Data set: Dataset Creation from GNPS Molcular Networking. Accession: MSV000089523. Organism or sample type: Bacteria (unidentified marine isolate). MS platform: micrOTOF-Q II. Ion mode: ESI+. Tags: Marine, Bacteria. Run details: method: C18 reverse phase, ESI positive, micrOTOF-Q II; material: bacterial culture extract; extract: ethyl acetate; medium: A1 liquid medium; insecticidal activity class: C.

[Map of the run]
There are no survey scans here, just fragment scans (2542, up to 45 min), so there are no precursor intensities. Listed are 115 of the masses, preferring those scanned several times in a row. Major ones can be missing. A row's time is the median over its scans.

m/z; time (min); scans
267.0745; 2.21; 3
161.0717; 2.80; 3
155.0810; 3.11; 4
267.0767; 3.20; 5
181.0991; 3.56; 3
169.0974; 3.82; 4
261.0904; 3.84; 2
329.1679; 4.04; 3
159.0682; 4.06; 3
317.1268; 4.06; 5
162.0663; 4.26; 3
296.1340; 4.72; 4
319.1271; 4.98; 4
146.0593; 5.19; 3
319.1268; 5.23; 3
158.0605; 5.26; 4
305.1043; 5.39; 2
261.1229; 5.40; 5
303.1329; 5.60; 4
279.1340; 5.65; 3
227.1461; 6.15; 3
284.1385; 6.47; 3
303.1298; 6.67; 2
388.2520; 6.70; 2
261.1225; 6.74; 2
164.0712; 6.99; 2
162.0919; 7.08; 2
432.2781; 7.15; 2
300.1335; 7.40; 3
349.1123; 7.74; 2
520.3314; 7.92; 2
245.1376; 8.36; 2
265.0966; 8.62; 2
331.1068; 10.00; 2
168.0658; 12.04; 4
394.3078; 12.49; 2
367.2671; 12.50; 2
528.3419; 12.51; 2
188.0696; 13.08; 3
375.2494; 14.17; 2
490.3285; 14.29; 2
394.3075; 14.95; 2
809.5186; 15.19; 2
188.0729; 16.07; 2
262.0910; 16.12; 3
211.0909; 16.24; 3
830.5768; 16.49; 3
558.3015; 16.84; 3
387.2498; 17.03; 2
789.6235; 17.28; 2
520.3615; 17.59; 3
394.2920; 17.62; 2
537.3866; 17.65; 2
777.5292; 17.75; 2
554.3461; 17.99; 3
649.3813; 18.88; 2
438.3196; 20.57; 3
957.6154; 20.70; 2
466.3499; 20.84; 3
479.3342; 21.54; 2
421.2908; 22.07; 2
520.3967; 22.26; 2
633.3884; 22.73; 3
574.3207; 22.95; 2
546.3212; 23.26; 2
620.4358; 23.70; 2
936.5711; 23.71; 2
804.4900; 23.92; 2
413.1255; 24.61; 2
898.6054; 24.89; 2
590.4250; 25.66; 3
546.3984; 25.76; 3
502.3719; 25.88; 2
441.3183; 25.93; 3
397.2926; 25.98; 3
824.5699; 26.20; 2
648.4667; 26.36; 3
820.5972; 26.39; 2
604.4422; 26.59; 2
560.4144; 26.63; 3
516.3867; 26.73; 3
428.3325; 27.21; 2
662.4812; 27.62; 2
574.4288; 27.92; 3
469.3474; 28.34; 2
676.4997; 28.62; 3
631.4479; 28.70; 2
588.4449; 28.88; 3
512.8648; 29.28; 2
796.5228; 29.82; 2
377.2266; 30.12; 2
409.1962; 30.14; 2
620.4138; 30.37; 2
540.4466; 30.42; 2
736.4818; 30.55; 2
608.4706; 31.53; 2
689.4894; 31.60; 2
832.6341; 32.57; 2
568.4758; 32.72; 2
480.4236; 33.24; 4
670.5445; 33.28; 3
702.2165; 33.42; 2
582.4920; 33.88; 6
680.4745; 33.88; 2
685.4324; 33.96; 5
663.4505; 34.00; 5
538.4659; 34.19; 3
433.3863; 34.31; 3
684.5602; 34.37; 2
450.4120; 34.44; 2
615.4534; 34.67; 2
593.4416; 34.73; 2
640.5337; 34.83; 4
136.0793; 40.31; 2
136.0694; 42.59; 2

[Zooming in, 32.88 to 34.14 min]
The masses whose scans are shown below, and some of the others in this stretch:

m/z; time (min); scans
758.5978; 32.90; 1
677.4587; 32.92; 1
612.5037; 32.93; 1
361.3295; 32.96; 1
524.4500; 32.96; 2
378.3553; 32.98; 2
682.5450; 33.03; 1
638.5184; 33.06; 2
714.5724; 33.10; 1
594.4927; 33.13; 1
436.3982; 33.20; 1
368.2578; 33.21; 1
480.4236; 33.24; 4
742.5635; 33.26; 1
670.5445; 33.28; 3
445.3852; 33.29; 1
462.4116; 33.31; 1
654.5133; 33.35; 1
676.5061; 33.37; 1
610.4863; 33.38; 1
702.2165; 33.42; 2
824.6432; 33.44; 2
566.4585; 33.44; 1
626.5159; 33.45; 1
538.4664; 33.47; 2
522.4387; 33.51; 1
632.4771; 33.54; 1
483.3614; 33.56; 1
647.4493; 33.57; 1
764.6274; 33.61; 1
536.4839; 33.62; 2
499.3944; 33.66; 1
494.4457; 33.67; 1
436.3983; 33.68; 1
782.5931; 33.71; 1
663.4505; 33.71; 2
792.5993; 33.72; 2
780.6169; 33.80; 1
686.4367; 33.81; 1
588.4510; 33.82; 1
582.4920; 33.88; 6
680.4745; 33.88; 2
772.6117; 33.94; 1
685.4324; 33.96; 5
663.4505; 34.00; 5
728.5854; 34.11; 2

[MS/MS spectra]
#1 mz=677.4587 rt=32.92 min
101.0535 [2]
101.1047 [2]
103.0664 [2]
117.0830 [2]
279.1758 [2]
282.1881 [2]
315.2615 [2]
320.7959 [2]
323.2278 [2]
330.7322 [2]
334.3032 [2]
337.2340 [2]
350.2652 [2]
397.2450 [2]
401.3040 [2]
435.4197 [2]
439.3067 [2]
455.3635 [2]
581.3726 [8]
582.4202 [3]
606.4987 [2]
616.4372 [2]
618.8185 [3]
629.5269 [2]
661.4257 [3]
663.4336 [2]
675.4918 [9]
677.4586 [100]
Ion formula probably C34H70KO10+. Another ion of the same compound would help confirm this.

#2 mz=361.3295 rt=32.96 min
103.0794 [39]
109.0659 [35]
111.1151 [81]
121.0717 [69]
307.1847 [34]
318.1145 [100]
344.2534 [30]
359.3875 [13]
Ion formula probably C21H45O4+. Another ion of the same compound would help confirm this.

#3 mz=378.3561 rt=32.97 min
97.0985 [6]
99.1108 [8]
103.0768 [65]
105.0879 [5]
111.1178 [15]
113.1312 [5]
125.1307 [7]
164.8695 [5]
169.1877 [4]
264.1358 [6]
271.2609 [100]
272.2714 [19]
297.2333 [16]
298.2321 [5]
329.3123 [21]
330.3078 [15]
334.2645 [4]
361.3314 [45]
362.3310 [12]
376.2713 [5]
Likely formula C21H44O4 ([M+NH4]+, ion C21H48NO4+).

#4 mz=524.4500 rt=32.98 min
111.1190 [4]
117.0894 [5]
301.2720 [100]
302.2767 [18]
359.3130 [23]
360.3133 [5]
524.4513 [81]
Ion formula probably C28H62NO7+. Much of the strong signal is not assigned to this ion.

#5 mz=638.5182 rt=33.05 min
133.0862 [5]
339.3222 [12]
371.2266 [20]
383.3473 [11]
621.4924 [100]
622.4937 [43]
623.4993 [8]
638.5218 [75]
Likely formula C34H68O9 ([M+NH4]+, ion C34H72NO9+). (p = 0.86).
Ranked candidates for C34H68O9 [M+NH4]+:
- CCCCCCCCC=CCCCCCCCCOCCOCCOCCOCCOCCOCCOCCOCCO: 40%
- none of these: 60%
Annotated peaks:
- 638.5218 = precursor
- 621.4924 = C34H69O9+ (NH3 lost)
- 371.2266 = C16H35O9+
- 339.3222 = C22H43O2+

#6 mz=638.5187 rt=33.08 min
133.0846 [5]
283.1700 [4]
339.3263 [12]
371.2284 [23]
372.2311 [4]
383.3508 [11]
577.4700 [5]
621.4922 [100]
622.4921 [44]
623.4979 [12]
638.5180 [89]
The ion is C34H72NO9+. (p = 0.94).
Annotated peaks:
- 638.5180 = precursor
- 622.4921 = C33H68NO9+ (CH4 lost)
- 621.4922 = C34H69O9+ (NH3 lost)
- 577.4700 = C32H65O8+ (C2H7NO lost)
- 371.2284 = C16H35O9+
- 339.3263 = C22H43O2+
- 283.1700 = C19H23O2+

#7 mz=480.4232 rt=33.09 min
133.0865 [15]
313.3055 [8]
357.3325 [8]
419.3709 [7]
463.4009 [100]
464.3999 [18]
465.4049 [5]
Likely formula C26H54O6 ([M+NH4]+, ion C26H58NO6+). (p = 0.97).
Ranked candidates for C26H54O6 [M+NH4]+:
- 2-[2-[2-[2-(2-hexadecoxyethoxy)ethoxy]ethoxy]ethoxy]ethanol, CCCCCCCCCCCCCCCCOCCOCCOCCOCCOCCO: 46%
- none of these: 54%
Annotated peaks:
- 463.4009 = C26H55O6+ (NH3 lost)
- 419.3709 = C24H51O5+ (C2H7NO lost)

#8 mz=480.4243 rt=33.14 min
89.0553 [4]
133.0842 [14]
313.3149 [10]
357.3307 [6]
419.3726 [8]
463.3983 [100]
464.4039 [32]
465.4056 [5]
Likely formula C26H54O6 ([M+NH4]+, ion C26H58NO6+). (p = 0.97).
Ranked candidates for C26H54O6 [M+NH4]+:
- 2-[2-[2-[2-(2-hexadecoxyethoxy)ethoxy]ethoxy]ethoxy]ethanol, CCCCCCCCCCCCCCCCOCCOCCOCCOCCOCCO: 46%
- none of these: 54%
Annotated peaks:
- 463.3983 = C26H55O6+ (NH3 lost)
- 419.3726 = C24H51O5+ (C2H7NO lost)

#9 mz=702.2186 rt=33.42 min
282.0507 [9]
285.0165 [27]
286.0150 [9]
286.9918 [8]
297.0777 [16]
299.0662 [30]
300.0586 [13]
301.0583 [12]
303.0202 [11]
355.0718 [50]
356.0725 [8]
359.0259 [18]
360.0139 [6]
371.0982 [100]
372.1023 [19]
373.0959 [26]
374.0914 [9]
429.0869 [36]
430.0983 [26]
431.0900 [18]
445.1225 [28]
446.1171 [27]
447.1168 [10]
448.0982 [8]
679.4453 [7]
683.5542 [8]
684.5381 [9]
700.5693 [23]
Reads as siloxane background ion. (p = 0.95)

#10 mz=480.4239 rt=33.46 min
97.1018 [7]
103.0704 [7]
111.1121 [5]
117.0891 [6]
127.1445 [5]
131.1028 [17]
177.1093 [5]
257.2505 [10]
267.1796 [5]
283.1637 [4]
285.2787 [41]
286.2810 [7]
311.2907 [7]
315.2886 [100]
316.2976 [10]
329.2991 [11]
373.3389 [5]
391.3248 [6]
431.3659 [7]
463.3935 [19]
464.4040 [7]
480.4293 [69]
Precursor loses NH3 to 463.3935. Fragments with one fitting formula: 97.1018 C7H13+.

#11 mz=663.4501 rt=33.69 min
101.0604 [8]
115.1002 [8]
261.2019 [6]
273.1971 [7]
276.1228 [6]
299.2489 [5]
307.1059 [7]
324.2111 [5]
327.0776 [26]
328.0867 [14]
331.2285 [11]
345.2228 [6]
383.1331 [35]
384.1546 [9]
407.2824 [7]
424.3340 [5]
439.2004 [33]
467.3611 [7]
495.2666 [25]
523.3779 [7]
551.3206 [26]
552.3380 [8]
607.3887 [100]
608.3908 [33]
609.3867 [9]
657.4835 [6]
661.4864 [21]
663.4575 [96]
Likely formula C42H63O4P ([M+H]+, ion C42H64O4P+). (p = 0.77).
Ranked candidates for C42H63O4P [M+H]+:
- Tris(2,4-di-tert-butylphenyl)phosphate, CC(C)(C)c1ccc(OP(=O)(Oc2ccc(C(C)(C)C)cc2C(C)(C)C)Oc2ccc(C(C)(C)C)cc2C(C)(C)C)c(C(C)(C)C)c1: 21%
- none of these: 79%
Annotated peaks:
- 663.4575 = precursor
- 607.3887 = C38H56O4P+ (C4H8 lost)
- 551.3206 = C34H48O4P+ (C8H16 lost)
- 495.2666 = C30H40O4P+ (C12H24 lost)
- 439.2004 = C26H32O4P+
- 345.2228 = C25H29O+
- 307.1059 = C16H20O4P+

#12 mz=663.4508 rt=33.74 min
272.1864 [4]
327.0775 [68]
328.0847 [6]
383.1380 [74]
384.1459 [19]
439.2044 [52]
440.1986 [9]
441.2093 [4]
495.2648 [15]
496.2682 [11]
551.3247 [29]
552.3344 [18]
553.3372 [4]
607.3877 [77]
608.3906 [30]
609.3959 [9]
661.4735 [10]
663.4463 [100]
Formula C42H63O4P, ion [M+H]+. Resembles Tris(2,4-di-tert-butylphenyl)phosphate (CC(C)(C)c1ccc(OP(=O)(Oc2ccc(C(C)(C)C)cc2C(C)(C)C)Oc2ccc(C(C)(C)C)cc2C(C)(C)C)c(C(C)(C)C)c1) but not peak for peak; possibly an isomer.
Annotated peaks:
- 663.4463 = precursor
- 607.3877 = C38H56O4P+ (C4H8 lost)
- 551.3247 = C34H48O4P+ (C8H16 lost)
- 495.2648 = C30H40O4P+ (C12H24 lost)
- 439.2044 = C26H32O4P+
- 383.1380 = C22H24O4P+

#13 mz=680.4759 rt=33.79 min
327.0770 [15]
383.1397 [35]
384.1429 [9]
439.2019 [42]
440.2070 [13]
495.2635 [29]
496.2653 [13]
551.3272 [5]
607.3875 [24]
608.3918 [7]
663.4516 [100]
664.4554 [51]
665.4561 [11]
Likely Tris(2,4-di-tert-butylphenyl)phosphate, CC(C)(C)c1ccc(OP(=O)(Oc2ccc(C(C)(C)C)cc2C(C)(C)C)Oc2ccc(C(C)(C)C)cc2C(C)(C)C)c(C(C)(C)C)c1 (C42H63O4P, [M+NH4]+). (p = 0.81). Likely class: Organic phosphoric acids and derivatives.
Ranked candidates for C42H63O4P [M+NH4]+:
- Tris(2,4-di-tert-butylphenyl)phosphate, CC(C)(C)c1ccc(OP(=O)(Oc2ccc(C(C)(C)C)cc2C(C)(C)C)Oc2ccc(C(C)(C)C)cc2C(C)(C)C)c(C(C)(C)C)c1: 81%
- none of these: 19%
Annotated peaks:
- 663.4516 = C42H64O4P+ (NH3 lost)
- 607.3875 = C38H56O4P+ (C4H11N lost)
- 551.3272 = C34H48O4P+ (C8H19N lost)
- 495.2635 = C30H40O4P+ (C12H27N lost)
- 439.2019 = C26H32O4P+
- 383.1397 = C22H24O4P+

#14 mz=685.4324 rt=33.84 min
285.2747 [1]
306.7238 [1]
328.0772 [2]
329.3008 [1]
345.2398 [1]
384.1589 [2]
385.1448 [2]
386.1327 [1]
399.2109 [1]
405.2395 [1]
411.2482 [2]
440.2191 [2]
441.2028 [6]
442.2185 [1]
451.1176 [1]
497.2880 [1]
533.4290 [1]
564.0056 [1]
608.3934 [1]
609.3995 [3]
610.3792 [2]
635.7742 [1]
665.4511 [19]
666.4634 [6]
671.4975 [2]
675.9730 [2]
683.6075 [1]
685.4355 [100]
Elutes with scan 13, and together they fit one molecule, C42H63O4P, as [M+NH4]+ there and [M+Na]+ here. The ion is then C42H63NaO4P+.

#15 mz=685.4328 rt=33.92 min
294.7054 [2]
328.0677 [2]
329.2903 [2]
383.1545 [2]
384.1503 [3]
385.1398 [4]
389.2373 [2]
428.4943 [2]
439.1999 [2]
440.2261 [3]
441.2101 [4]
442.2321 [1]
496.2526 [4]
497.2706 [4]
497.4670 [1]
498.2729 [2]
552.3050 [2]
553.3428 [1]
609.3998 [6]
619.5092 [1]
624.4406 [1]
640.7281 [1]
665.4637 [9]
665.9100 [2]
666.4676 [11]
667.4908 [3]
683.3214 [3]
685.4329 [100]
Comes out with scan 13, and the two masses fit one molecule, C42H63O4P, as [M+NH4]+ there and [M+Na]+ here. The ion is then C42H63NaO4P+.

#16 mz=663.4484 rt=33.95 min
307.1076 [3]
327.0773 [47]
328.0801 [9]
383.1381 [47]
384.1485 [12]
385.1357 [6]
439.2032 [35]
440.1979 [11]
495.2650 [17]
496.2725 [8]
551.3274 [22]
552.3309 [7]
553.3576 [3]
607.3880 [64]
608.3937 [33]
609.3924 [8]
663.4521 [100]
C42H63O4P, [M+H]+: Tris(2,4-di-tert-butylphenyl)phosphate or an isomer (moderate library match). CC(C)(C)c1ccc(OP(=O)(Oc2ccc(C(C)(C)C)cc2C(C)(C)C)Oc2ccc(C(C)(C)C)cc2C(C)(C)C)c(C(C)(C)C)c1.
Annotated peaks:
- 663.4521 = precursor
- 607.3880 = C38H56O4P+ (C4H8 lost)
- 551.3274 = C34H48O4P+ (C8H16 lost)
- 495.2650 = C30H40O4P+ (C12H24 lost)
- 439.2032 = C26H32O4P+
- 383.1381 = C22H24O4P+

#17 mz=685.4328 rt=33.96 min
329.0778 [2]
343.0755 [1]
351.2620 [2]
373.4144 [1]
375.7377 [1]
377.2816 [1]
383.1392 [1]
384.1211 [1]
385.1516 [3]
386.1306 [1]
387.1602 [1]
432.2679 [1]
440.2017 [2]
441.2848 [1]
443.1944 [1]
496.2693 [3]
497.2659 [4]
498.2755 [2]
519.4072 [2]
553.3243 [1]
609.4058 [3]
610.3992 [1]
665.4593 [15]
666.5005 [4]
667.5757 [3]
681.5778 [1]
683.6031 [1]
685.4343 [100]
Elutes with scan 13, and the two masses fit one molecule, C42H63O4P, as [M+NH4]+ there and [M+Na]+ here. That would make the ion C42H63NaO4P+.

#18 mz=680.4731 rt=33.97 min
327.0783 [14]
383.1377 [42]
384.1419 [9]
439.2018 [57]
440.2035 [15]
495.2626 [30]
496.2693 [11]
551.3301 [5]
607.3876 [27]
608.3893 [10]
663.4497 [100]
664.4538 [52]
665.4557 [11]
Likely Tris(2,4-di-tert-butylphenyl)phosphate, CC(C)(C)c1ccc(OP(=O)(Oc2ccc(C(C)(C)C)cc2C(C)(C)C)Oc2ccc(C(C)(C)C)cc2C(C)(C)C)c(C(C)(C)C)c1 (C42H63O4P, [M+NH4]+). (p = 0.81).
Ranked candidates for C42H63O4P [M+NH4]+:
- Tris(2,4-di-tert-butylphenyl)phosphate, CC(C)(C)c1ccc(OP(=O)(Oc2ccc(C(C)(C)C)cc2C(C)(C)C)Oc2ccc(C(C)(C)C)cc2C(C)(C)C)c(C(C)(C)C)c1: 81%
- none of these: 19%
Annotated peaks:
- 663.4497 = C42H64O4P+ (NH3 lost)
- 607.3876 = C38H56O4P+ (C4H11N lost)
- 551.3301 = C34H48O4P+ (C8H19N lost)
- 495.2626 = C30H40O4P+ (C12H27N lost)
- 439.2018 = C26H32O4P+
- 383.1377 = C22H24O4P+

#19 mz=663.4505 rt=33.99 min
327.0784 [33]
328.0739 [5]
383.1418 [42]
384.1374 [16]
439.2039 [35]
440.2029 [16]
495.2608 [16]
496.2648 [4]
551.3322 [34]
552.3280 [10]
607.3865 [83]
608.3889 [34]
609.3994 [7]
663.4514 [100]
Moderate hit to Tris(2,4-di-tert-butylphenyl)phosphate, CC(C)(C)c1ccc(OP(=O)(Oc2ccc(C(C)(C)C)cc2C(C)(C)C)Oc2ccc(C(C)(C)C)cc2C(C)(C)C)c(C(C)(C)C)c1; C42H63O4P as [M+H]+. The formula is firmer than the structure.
Annotated peaks:
- 663.4514 = precursor
- 609.3994 = C38H58O4P+ (C4H6 lost)
- 607.3865 = C38H56O4P+ (C4H8 lost)
- 551.3322 = C34H48O4P+ (C8H16 lost)
- 439.2039 = C26H32O4P+
- 383.1418 = C22H24O4P+

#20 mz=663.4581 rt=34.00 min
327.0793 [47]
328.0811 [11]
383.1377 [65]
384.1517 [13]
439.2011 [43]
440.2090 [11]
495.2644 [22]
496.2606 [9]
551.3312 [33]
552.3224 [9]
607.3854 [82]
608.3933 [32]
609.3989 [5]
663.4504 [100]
Likely Tris(2,4-di-tert-butylphenyl)phosphate, CC(C)(C)c1ccc(OP(=O)(Oc2ccc(C(C)(C)C)cc2C(C)(C)C)Oc2ccc(C(C)(C)C)cc2C(C)(C)C)c(C(C)(C)C)c1 (C42H63O4P, [M+H]+). (p = 0.75).
Ranked candidates for C42H63O4P [M+H]+:
- Tris(2,4-di-tert-butylphenyl)phosphate, CC(C)(C)c1ccc(OP(=O)(Oc2ccc(C(C)(C)C)cc2C(C)(C)C)Oc2ccc(C(C)(C)C)cc2C(C)(C)C)c(C(C)(C)C)c1: 75%
- none of these: 25%
Annotated peaks:
- 663.4504 = precursor
- 607.3854 = C38H56O4P+ (C4H8 lost)
- 551.3312 = C34H48O4P+ (C8H16 lost)
- 495.2644 = C30H40O4P+ (C12H24 lost)
- 439.2011 = C26H32O4P+
- 383.1377 = C22H24O4P+

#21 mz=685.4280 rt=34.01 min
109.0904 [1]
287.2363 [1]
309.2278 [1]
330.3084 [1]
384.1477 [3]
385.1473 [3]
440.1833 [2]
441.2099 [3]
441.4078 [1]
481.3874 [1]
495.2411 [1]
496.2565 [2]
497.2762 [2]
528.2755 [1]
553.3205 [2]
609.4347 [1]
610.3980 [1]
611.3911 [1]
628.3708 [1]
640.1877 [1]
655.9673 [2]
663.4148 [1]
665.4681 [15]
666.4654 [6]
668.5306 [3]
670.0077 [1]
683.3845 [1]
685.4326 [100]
This mass peaks at the same time as that of scan 13, and the two masses fit one molecule, C42H63O4P, as [M+NH4]+ there and [M+Na]+ here. That would make the ion C42H63NaO4P+.

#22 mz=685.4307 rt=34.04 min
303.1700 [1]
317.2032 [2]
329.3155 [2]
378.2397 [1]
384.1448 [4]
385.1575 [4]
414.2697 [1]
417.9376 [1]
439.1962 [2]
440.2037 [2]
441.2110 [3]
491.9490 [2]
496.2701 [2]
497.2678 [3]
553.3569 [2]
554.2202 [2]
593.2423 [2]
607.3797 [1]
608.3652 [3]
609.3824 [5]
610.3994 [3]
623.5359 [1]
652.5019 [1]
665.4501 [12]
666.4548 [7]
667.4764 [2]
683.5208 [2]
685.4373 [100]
This mass peaks at the same time as that of scan 13, and together they fit one molecule, C42H63O4P, as [M+NH4]+ there and [M+Na]+ here. That would make the ion C42H63NaO4P+.

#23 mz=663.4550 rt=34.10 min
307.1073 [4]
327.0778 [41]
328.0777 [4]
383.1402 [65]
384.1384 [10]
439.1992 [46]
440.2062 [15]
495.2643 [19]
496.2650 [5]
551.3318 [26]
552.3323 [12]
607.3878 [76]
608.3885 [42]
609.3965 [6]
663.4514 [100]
Tentative: Tris(2,4-di-tert-butylphenyl)phosphate (C42H63O4P, [M+H]+), CC(C)(C)c1ccc(OP(=O)(Oc2ccc(C(C)(C)C)cc2C(C)(C)C)Oc2ccc(C(C)(C)C)cc2C(C)(C)C)c(C(C)(C)C)c1, or a close isomer.
Annotated peaks:
- 663.4514 = precursor
- 607.3878 = C38H56O4P+ (C4H8 lost)
- 551.3318 = C34H48O4P+ (C8H16 lost)
- 495.2643 = C30H40O4P+ (C12H24 lost)
- 439.1992 = C26H32O4P+
- 383.1402 = C22H24O4P+

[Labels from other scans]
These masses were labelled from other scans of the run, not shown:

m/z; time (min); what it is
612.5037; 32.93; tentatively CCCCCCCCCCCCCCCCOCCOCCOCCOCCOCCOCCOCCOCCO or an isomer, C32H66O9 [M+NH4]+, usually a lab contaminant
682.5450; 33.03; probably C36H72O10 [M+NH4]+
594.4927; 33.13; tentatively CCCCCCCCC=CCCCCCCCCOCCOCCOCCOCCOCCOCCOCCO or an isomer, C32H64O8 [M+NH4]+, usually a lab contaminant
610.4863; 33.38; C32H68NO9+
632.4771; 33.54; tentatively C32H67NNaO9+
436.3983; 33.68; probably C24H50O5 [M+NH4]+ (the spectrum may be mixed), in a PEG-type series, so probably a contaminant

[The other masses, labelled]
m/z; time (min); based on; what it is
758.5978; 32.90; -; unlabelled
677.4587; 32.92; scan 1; tentatively C34H70KO10+
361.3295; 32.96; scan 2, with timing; probably [M+H]+ of the molecule that gives 378.3553 (C21H44O4), in a PEG-type series, so probably a contaminant
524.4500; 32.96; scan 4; tentatively C28H62NO7+ (the spectrum may be mixed), in a PEG-type series, so probably a contaminant
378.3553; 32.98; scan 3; probably C21H44O4 [M+NH4]+, in a PEG-type series, so probably a contaminant
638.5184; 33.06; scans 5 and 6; probably C34H68O9 [M+NH4]+
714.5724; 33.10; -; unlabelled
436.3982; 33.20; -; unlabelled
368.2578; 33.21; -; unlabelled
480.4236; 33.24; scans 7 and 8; probably C26H54O6 [M+NH4]+, in a PEG-type series, so probably a contaminant
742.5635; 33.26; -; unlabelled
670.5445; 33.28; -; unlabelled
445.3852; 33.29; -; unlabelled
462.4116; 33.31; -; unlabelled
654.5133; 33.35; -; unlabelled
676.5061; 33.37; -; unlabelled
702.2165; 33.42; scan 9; probably a siloxane background ion
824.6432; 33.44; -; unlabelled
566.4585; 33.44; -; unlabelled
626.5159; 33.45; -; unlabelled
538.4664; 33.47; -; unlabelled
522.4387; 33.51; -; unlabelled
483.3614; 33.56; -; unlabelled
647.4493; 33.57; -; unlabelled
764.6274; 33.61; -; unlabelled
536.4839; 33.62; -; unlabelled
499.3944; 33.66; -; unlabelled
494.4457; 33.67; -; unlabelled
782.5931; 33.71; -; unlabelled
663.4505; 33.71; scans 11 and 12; tentatively Tris(2,4-di-tert-butylphenyl)phosphate or an isomer, C42H63O4P [M+H]+, usually a lab contaminant
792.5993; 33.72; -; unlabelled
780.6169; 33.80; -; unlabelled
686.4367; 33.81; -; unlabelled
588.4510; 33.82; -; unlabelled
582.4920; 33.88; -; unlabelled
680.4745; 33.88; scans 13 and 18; likely Tris(2,4-di-tert-butylphenyl)phosphate, C42H63O4P [M+NH4]+, usually a lab contaminant
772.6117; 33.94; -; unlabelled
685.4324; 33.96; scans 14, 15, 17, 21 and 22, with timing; probably [M+Na]+ of the molecule that gives 663.4505 (likely Tris(2,4-di-tert-butylphenyl)phosphate), usually a lab contaminant
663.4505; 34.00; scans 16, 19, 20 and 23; likely Tris(2,4-di-tert-butylphenyl)phosphate, C42H63O4P [M+H]+, usually a lab contaminant
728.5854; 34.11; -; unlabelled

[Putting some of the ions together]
- At 32.98 min, 2 masses probably come from one molecule, C21H44O4, in a PEG-type series, so probably a contaminant: 378.3553 [M+NH4]+ and 361.3295 [M+H]+.
- At 34.00 min, 2 masses probably come from one molecule, likely Tris(2,4-di-tert-butylphenyl)phosphate (C42H63O4P), usually a lab contaminant: 663.4505 [M+H]+ and 685.4324 [M+Na]+.